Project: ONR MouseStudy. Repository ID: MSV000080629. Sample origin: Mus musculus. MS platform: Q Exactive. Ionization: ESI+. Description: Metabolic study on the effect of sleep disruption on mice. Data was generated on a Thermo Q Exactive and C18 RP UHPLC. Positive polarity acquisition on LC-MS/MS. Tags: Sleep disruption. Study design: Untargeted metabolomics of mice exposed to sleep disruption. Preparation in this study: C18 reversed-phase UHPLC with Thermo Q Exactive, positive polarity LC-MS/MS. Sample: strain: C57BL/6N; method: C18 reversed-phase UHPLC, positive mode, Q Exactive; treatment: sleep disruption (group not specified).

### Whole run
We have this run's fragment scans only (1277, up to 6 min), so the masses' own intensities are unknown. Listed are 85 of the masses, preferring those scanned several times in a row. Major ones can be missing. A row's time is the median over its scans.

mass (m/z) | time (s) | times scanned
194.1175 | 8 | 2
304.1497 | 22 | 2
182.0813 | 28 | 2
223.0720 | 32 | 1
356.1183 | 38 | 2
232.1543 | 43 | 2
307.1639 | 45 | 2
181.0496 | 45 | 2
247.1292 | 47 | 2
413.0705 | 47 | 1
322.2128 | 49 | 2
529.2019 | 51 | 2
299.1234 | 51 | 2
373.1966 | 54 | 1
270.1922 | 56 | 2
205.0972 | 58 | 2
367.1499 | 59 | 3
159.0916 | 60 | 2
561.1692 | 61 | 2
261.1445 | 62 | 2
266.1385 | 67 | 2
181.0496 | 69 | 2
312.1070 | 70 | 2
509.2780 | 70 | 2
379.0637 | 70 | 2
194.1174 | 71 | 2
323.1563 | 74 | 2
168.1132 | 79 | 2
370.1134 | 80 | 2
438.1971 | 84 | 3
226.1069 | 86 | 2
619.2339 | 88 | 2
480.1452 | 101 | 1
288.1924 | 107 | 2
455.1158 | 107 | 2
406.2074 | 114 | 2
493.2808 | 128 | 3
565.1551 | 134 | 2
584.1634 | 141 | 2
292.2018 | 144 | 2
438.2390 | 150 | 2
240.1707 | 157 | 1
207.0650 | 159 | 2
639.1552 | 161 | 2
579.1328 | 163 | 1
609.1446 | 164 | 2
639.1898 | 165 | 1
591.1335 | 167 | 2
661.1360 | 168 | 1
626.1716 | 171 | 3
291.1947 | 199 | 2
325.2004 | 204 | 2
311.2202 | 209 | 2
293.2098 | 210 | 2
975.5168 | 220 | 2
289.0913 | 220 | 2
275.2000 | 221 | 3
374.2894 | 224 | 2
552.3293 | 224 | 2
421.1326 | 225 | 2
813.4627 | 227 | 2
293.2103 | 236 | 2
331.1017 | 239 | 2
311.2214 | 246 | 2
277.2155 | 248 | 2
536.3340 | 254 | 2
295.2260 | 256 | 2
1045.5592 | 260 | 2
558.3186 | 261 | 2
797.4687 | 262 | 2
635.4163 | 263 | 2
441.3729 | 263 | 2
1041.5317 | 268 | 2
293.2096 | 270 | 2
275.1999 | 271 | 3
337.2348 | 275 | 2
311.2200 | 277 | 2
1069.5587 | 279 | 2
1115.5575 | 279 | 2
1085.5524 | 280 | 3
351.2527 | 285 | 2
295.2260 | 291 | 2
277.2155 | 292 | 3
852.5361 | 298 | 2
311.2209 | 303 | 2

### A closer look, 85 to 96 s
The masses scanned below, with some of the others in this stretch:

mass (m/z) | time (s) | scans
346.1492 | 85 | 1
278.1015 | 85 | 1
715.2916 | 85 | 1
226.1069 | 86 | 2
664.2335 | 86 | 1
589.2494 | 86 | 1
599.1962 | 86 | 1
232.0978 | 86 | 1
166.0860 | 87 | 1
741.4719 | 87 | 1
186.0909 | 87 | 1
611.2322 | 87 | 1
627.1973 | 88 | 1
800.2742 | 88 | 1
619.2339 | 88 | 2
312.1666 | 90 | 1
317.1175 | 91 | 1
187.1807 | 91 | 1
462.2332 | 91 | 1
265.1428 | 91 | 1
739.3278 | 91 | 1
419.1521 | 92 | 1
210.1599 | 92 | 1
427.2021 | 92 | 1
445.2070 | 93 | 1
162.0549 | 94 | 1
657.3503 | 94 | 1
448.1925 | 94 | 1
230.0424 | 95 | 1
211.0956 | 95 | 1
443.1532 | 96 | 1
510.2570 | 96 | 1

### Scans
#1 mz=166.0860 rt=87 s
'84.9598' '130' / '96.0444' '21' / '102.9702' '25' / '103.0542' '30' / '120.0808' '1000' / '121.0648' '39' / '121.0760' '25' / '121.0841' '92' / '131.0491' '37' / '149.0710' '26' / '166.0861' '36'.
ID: Ion formula C9H12NO2+; adduct and structure open.
Fragment ions: 166.0861 = C9H12NO2+ precursor; 120.0808 = C8H10N+

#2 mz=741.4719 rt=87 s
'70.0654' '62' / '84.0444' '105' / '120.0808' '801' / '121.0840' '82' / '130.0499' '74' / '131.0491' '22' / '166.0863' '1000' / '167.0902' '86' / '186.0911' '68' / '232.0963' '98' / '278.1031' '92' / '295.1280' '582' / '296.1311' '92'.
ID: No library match. No confident formula. Small ions: 130.0499 C5H8NO3+, 120.0808 C8H10N+, 84.0444 C4H6NO+, 70.0654 C4H8N+. Commonly read as 120.0808 (phenylalanine immonium), though other structures fit.

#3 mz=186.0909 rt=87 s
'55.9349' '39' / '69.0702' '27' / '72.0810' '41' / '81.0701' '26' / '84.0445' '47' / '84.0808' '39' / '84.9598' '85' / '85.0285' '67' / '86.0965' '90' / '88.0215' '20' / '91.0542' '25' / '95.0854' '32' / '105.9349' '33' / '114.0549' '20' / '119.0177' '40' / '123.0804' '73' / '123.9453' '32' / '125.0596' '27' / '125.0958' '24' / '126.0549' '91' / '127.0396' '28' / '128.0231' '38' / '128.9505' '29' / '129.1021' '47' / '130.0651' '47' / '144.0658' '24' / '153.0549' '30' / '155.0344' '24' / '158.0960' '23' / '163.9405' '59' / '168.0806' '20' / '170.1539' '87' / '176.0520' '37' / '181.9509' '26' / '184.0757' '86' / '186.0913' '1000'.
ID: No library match. No confident formula. Mass differences fit H2O to 168.0806, CO to 158.0960. Small ions: 158.0960 C11H12N+, 130.0651 C9H8N+, 127.0396 C6H7O3+, 91.0542 C7H7+, 84.0808 C5H10N+, 84.0445 C4H6NO+, 81.0701 C6H9+, 72.0810 C4H10N+, 69.0702 C5H9+. Commonly read as 130.0651 (indole methylene), 91.0542 (benzyl or tropylium), 84.0808 (lysine or pipecolate immonium), though other structures fit.

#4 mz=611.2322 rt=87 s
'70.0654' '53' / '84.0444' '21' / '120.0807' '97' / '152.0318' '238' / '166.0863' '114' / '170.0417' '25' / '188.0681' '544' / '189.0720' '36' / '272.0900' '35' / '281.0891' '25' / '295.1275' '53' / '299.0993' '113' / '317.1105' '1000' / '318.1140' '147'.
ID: Ion formula C28H36N4NaO10+; adduct and structure open.
Fragment ions: 188.0681 = C9H11NNaO2+; 166.0863 = C9H12NO2+; 152.0318 = C5H7NNaO3+; 120.0807 = C8H10N+; 70.0654 = C4H8N+

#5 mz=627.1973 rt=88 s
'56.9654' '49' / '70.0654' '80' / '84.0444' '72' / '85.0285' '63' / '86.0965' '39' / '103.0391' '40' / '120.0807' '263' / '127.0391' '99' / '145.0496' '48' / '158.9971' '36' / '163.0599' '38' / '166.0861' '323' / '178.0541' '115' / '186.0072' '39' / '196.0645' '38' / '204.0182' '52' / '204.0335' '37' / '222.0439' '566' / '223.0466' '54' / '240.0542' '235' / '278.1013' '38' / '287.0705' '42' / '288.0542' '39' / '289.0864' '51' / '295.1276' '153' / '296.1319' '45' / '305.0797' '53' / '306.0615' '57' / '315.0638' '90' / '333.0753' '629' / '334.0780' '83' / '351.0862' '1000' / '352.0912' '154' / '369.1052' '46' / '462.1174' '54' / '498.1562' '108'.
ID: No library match. No confident formula. Mass differences fit C5H7NO3 to 498.1562. Small ions: 120.0807 C8H10N+, 85.0285 C4H5O2+, 84.0444 C4H6NO+, 70.0654 C4H8N+. Commonly read as 120.0807 (phenylalanine immonium), though other structures fit.

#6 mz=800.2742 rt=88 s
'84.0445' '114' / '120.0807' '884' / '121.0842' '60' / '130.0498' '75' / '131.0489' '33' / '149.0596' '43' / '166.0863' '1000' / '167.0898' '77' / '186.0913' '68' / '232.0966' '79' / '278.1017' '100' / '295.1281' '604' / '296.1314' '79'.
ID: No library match. No confident formula. Small ions: 130.0498 C5H8NO3+, 120.0807 C8H10N+, 84.0445 C4H6NO+. Commonly read as 120.0807 (phenylalanine immonium), though other structures fit.

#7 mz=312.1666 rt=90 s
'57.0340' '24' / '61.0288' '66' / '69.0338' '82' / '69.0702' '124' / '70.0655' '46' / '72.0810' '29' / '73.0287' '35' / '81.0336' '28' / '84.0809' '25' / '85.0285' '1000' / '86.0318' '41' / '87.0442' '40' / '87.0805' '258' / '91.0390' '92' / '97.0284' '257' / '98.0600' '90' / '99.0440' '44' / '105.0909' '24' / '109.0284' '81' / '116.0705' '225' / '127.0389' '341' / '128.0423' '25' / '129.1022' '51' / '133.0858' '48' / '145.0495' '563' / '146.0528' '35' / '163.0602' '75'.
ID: Ion formula C12H26NO8+; adduct and structure open.
Fragment ions: 163.0602 = C6H11O5+; 145.0495 = C6H9O4+; 133.0858 = C6H13O3+; 127.0389 = C6H7O3+; 109.0284 = C6H5O2+; 99.0440 = C5H7O2+; 97.0284 = C5H5O2+; 91.0390 = C3H7O3+; 87.0805 = C5H11O+; 85.0285 = C4H5O2+; 69.0702 = C5H9+; 69.0338 = C4H5O+; 61.0288 = C2H5O2+

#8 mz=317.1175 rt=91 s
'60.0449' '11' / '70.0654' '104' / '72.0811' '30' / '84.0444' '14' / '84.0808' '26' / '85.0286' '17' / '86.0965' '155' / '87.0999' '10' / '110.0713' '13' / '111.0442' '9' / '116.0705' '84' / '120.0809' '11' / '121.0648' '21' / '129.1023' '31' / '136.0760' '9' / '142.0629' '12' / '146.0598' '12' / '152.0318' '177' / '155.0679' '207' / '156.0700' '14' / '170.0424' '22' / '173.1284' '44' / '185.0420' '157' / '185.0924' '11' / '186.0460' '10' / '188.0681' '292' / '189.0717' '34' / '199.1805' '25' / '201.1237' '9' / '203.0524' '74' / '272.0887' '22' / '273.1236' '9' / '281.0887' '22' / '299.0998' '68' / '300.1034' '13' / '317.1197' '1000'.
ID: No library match. No confident formula. Small ions: 116.0705 C5H10NO2+, 86.0965 C5H12N+, 85.0286 C4H5O2+, 84.0808 C5H10N+, 72.0811 C4H10N+, 70.0654 C4H8N+. Commonly read as 86.0965 (leucine or isoleucine immonium), 70.0654 (proline immonium), though other structures fit.

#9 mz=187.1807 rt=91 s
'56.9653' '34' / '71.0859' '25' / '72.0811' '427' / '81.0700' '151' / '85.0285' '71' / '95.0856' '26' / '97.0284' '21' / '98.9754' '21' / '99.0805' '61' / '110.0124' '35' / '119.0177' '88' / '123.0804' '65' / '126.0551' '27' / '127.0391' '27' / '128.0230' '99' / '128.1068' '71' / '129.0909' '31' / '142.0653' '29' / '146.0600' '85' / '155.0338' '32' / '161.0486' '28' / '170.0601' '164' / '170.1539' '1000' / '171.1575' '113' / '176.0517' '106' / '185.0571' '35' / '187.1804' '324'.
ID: Likely formula C10H22N2O ([M+H]+, ion C10H23N2O+).
Fragment ions: 187.1804 = C10H23N2O+ precursor; 170.1539 = C10H20NO+; 128.1068 = C7H14NO+; 99.0805 = C6H11O+; 81.0700 = C6H9+; 72.0811 = C4H10N+

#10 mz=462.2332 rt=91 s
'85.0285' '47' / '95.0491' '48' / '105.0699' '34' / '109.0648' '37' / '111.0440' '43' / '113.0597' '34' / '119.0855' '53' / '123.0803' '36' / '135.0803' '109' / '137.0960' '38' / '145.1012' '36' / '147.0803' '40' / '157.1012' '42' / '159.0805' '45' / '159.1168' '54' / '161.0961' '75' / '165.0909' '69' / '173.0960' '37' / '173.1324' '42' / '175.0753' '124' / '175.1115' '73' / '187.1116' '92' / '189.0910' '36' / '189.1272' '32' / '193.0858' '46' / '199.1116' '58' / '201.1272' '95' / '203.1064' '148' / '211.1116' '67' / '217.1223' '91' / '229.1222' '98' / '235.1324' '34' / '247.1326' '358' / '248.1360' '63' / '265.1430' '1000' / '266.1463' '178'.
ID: Likely formula C21H32O10 ([M+NH4]+, ion C21H36NO10+).
Ranked candidates for C21H32O10 [M+NH4]+: dihydrophaseic acid 4-O-glucoside, CC(C=CC1(O)C2(C)COC1(C)CC(OC1OC(CO)C(O)C(O)C1O)C2)=CC(=O)O: 28%; CC1C2(OC3OC(CO)C(O)C(O)C3O)CC34CC(=O)OC3(CC(O)C4C)C1(C)CO2: 5%; none of these: 67%
Fragment ions: 265.1430 = C15H21O4+; 247.1326 = C15H19O3+; 229.1222 = C15H17O2+; 217.1223 = C14H17O2+; 211.1116 = C15H15O+; 203.1064 = C13H15O2+; 201.1272 = C14H17O+; 199.1116 = C14H15O+; 193.0858 = C11H13O3+; 187.1116 = C13H15O+; 175.1115 = C12H15O+; 175.0753 = C11H11O2+; 173.1324 = C13H17+; 165.0909 = C10H13O2+; 161.0961 = C11H13O+; 159.1168 = C12H15+; 159.0805 = C11H11O+; 157.1012 = C12H13+; 147.0803 = C10H11O+; 135.0803 = C9H11O+; 119.0855 = C9H11+; 111.0440 = C6H7O2+; 95.0491 = C6H7O+; 85.0285 = C4H5O2+

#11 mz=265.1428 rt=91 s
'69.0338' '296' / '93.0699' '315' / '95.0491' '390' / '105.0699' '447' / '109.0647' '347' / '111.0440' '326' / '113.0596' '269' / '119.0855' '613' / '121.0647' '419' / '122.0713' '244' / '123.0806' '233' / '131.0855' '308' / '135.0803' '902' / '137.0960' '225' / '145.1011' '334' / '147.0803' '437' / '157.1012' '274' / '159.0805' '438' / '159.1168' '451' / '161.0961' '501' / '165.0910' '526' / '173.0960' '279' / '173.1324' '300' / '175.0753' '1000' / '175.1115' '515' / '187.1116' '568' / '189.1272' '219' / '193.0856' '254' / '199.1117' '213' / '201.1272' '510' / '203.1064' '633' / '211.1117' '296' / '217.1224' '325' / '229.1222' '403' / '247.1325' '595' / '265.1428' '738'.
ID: Ion formula C15H21O4+; adduct and structure open.
Fragment ions: 265.1428 = C15H21O4+ precursor; 247.1325 = C15H19O3+; 229.1222 = C15H17O2+; 217.1224 = C14H17O2+; 211.1117 = C15H15O+; 203.1064 = C13H15O2+; 201.1272 = C14H17O+; 199.1117 = C14H15O+; 193.0856 = C11H13O3+; 189.1272 = C13H17O+; 187.1116 = C13H15O+; 175.1115 = C12H15O+; 175.0753 = C11H11O2+; 173.1324 = C13H17+; 173.0960 = C12H13O+; 165.0910 = C10H13O2+; 161.0961 = C11H13O+; 159.1168 = C12H15+; 159.0805 = C11H11O+; 157.1012 = C12H13+; 147.0803 = C10H11O+; 145.1011 = C11H13+; 137.0960 = C9H13O+; 135.0803 = C9H11O+; 131.0855 = C10H11+; 123.0806 = C8H11O+; 121.0647 = C8H9O+; 119.0855 = C9H11+; 113.0596 = C6H9O2+; 111.0440 = C6H7O2+; 109.0647 = C7H9O+; 105.0699 = C8H9+; 95.0491 = C6H7O+; 93.0699 = C7H9+; 69.0338 = C4H5O+

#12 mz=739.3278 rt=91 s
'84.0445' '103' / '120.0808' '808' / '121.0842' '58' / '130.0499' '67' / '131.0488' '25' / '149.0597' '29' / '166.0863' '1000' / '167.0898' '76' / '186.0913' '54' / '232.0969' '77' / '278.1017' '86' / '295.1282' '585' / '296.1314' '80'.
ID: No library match. Formula candidates: C27H55N4O17S+ 0.87. Under C27H55N4O17S+: assigned product ions: 278.1017 C14H16NO5+, 232.0969 C13H14NO3+, 186.0913 C12H12NO+, 166.0863 C9H12NO2+, 130.0499 C5H8NO3+, 120.0808 C8H10N+, 84.0445 C4H6NO+.

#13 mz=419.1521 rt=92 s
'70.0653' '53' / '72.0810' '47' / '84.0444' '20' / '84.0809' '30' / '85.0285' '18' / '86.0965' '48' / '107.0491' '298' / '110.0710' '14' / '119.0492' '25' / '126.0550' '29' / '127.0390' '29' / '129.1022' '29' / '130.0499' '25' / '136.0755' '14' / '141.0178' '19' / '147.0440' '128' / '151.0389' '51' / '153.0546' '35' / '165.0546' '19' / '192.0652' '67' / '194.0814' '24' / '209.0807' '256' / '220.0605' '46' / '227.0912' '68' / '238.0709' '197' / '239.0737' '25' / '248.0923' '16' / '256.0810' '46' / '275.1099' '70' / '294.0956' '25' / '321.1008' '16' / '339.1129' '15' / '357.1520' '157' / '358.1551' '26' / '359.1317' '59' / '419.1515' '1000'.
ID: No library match. Formula candidates: C20H21F2N4O4+ 0.77. If right, neutral C20H20F2N4O4, [M+H]+. Under C20H21F2N4O4+: fragments: 359.1317 C18H17F2N4O2+, 357.1520 C19H19F2N4O+, 339.1129 C19H16FN2O3+, 321.1008 C14H14FN4O4+, 248.0923 C13H14NO4+, 220.0605 C11H10NO4+, 209.0807 C11H13O4+, 192.0652 C10H10NO3+, 165.0546 C9H9O3+, 153.0546 C8H9O3+, 151.0389 C8H7O3+, 147.0440 C9H7O2+, 141.0178 C6H5O4+, 136.0755 C8H10NO+, 130.0499 C5H8NO3+, 129.1022 C6H13N2O+, 127.0390 C6H7O3+, 126.0550 C6H8NO2+, 119.0492 C8H7O+, 110.0710 C5H8N3+, 107.0491 C7H7O+, 86.0965 C5H12N+, 85.0285 C4H5O2+, 84.0809 C5H10N+, 84.0444 C4H6NO+, 72.0810 C4H10N+, 70.0653 C4H8N+. Mass differences fit C2H4O2 to 359.1317.

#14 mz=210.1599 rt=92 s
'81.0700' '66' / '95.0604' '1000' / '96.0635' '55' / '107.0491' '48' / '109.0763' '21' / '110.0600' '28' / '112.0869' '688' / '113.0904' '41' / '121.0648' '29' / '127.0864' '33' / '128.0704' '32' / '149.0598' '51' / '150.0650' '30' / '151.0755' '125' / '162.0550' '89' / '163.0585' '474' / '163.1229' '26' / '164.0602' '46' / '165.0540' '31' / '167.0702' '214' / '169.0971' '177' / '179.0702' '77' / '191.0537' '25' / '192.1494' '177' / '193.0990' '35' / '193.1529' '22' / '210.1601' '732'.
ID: Likely formula C11H19N3O ([M+H]+, ion C11H20N3O+).
Ranked candidates for C11H19N3O [M+H]+: N-[2-(1H-imidazol-5-yl)ethyl]hexanamide, CCCCCC(=O)NCCc1cnc[nH]1: 15%; N-[2-(1H-imidazol-2-yl)ethyl]-4-methylpentanamide, CC(C)CCC(=O)NCCc1ncc[nH]1: 5%; histamine-C6:0, CCCCCC(=O)NCCc1ncc[nH]1: 4%; none of these: 76%
Fragment ions: 210.1601 = C11H20N3O+ precursor; 192.1494 = C11H18N3+; 112.0869 = C5H10N3+; 107.0491 = C7H7O+; 95.0604 = C5H7N2+; 81.0700 = C6H9+

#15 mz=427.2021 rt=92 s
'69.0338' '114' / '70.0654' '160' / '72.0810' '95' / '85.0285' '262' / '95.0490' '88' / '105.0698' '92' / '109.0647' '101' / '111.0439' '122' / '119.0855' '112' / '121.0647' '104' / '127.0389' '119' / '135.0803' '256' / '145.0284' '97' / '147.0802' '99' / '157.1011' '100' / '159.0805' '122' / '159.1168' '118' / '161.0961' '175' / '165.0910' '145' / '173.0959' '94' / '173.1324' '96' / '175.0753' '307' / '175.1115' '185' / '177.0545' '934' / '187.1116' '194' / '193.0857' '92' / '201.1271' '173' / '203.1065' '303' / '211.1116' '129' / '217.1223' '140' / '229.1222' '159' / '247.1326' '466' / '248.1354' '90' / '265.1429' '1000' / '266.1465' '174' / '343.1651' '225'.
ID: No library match. No confident formula. Small ions: 173.1324 C13H17+, 159.1168 C12H15+, 157.1011 C12H13+, 119.0855 C9H11+, 105.0698 C8H9+, 85.0285 C4H5O2+, 72.0810 C4H10N+, 70.0654 C4H8N+, 69.0338 C4H5O+. Commonly read as 70.0654 (proline immonium), though other structures fit.

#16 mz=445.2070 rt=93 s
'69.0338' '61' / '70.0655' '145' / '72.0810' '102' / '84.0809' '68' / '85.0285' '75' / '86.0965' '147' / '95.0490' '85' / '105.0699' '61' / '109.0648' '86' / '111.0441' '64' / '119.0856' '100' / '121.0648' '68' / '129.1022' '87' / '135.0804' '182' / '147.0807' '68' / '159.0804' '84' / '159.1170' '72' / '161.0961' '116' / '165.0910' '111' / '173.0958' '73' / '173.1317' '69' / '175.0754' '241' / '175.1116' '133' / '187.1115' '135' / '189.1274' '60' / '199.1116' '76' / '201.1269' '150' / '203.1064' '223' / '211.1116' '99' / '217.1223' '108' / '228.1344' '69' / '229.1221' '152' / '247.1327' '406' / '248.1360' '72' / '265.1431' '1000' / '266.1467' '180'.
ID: Elutes with scan 10, and together they fit one molecule, C21H32O10, as [M+NH4]+ there and [M+H]+ here. Without that clue: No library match. Formula candidates: C22H29N4O6+ 0.10. Mass differences fit C6H12O6 to 265.1431. Small ions: 159.1170 C12H15+, 119.0856 C9H11+, 105.0699 C8H9+, 86.0965 C5H12N+, 85.0285 C4H5O2+, 84.0809 C5H10N+, 72.0810 C4H10N+, 70.0655 C4H8N+, 69.0338 C4H5O+.

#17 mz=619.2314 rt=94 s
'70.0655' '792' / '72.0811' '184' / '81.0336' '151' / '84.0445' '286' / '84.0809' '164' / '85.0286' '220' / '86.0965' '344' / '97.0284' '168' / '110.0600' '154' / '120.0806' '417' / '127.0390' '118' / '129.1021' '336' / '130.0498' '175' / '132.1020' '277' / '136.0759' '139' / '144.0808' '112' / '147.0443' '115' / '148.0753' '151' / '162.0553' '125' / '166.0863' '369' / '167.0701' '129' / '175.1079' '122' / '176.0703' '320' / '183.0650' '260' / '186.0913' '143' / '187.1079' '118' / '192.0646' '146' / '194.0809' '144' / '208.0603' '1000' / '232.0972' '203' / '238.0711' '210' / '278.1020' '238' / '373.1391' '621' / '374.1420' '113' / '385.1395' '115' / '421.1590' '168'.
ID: Tentative composition C26H39N2O15+. This scan alone may not settle the call.
Fragment ions: 421.1590 = C20H25N2O8+; 373.1391 = C16H23NO9+•; 278.1020 = C14H16NO5+; 238.0711 = C11H12NO5+; 232.0972 = C13H14NO3+; 208.0603 = C10H10NO4+; 194.0809 = C10H12NO3+; 192.0646 = C10H10NO3+; 187.1079 = C8H15N2O3+; 186.0913 = C12H12NO+; 183.0650 = C9H11O4+; 176.0703 = C10H10NO2+; 175.1079 = C7H15N2O3+; 167.0701 = C9H11O3+; 166.0863 = C9H12NO2+; 162.0553 = C9H8NO2+; 148.0753 = C9H10NO+; 147.0443 = C9H7O2+; 144.0808 = C10H10N+; 136.0759 = C8H10NO+; 132.1020 = C6H14NO2+; 130.0498 = C5H8NO3+; 129.1021 = C6H13N2O+; 127.0390 = C6H7O3+; 120.0806 = C8H10N+; 110.0600 = C6H8NO+; 97.0284 = C5H5O2+; 86.0965 = C5H12N+; 85.0286 = C4H5O2+; 84.0809 = C5H10N+; 84.0445 = C4H6NO+; 81.0336 = C5H5O+; 72.0811 = C4H10N+; 70.0655 = C4H8N+

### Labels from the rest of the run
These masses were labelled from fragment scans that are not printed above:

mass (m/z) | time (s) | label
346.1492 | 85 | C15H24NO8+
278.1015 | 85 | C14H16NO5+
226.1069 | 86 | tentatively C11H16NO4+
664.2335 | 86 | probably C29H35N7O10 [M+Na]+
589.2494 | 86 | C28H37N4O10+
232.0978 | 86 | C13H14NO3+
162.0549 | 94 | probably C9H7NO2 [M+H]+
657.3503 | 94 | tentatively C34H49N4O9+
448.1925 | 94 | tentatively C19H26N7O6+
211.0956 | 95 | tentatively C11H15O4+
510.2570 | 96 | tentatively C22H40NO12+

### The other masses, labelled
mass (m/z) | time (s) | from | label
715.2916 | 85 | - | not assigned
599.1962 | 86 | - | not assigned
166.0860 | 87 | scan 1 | C9H12NO2+
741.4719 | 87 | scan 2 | not assigned
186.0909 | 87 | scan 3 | not assigned
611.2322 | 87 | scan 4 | C28H36N4NaO10+
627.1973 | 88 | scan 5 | not assigned
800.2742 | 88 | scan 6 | not assigned
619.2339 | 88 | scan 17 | tentatively C26H39N2O15+
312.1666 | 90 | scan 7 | C12H26NO8+
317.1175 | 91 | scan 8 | not assigned
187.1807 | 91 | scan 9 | probably C10H22N2O [M+H]+
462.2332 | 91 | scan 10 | probably C21H32O10 [M+NH4]+
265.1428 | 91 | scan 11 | C15H21O4+
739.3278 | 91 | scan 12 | not assigned
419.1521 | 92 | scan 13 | not assigned
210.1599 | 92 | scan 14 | probably C11H19N3O [M+H]+
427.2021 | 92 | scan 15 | not assigned
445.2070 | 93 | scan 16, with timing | probably [M+H]+ of the molecule that gives 462.2332 (C21H32O10)
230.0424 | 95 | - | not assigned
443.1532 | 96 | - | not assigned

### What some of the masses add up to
- At 91 s, 2 masses probably come from one molecule, C21H32O10: 462.2332 [M+NH4]+ and 445.2070 [M+H]+.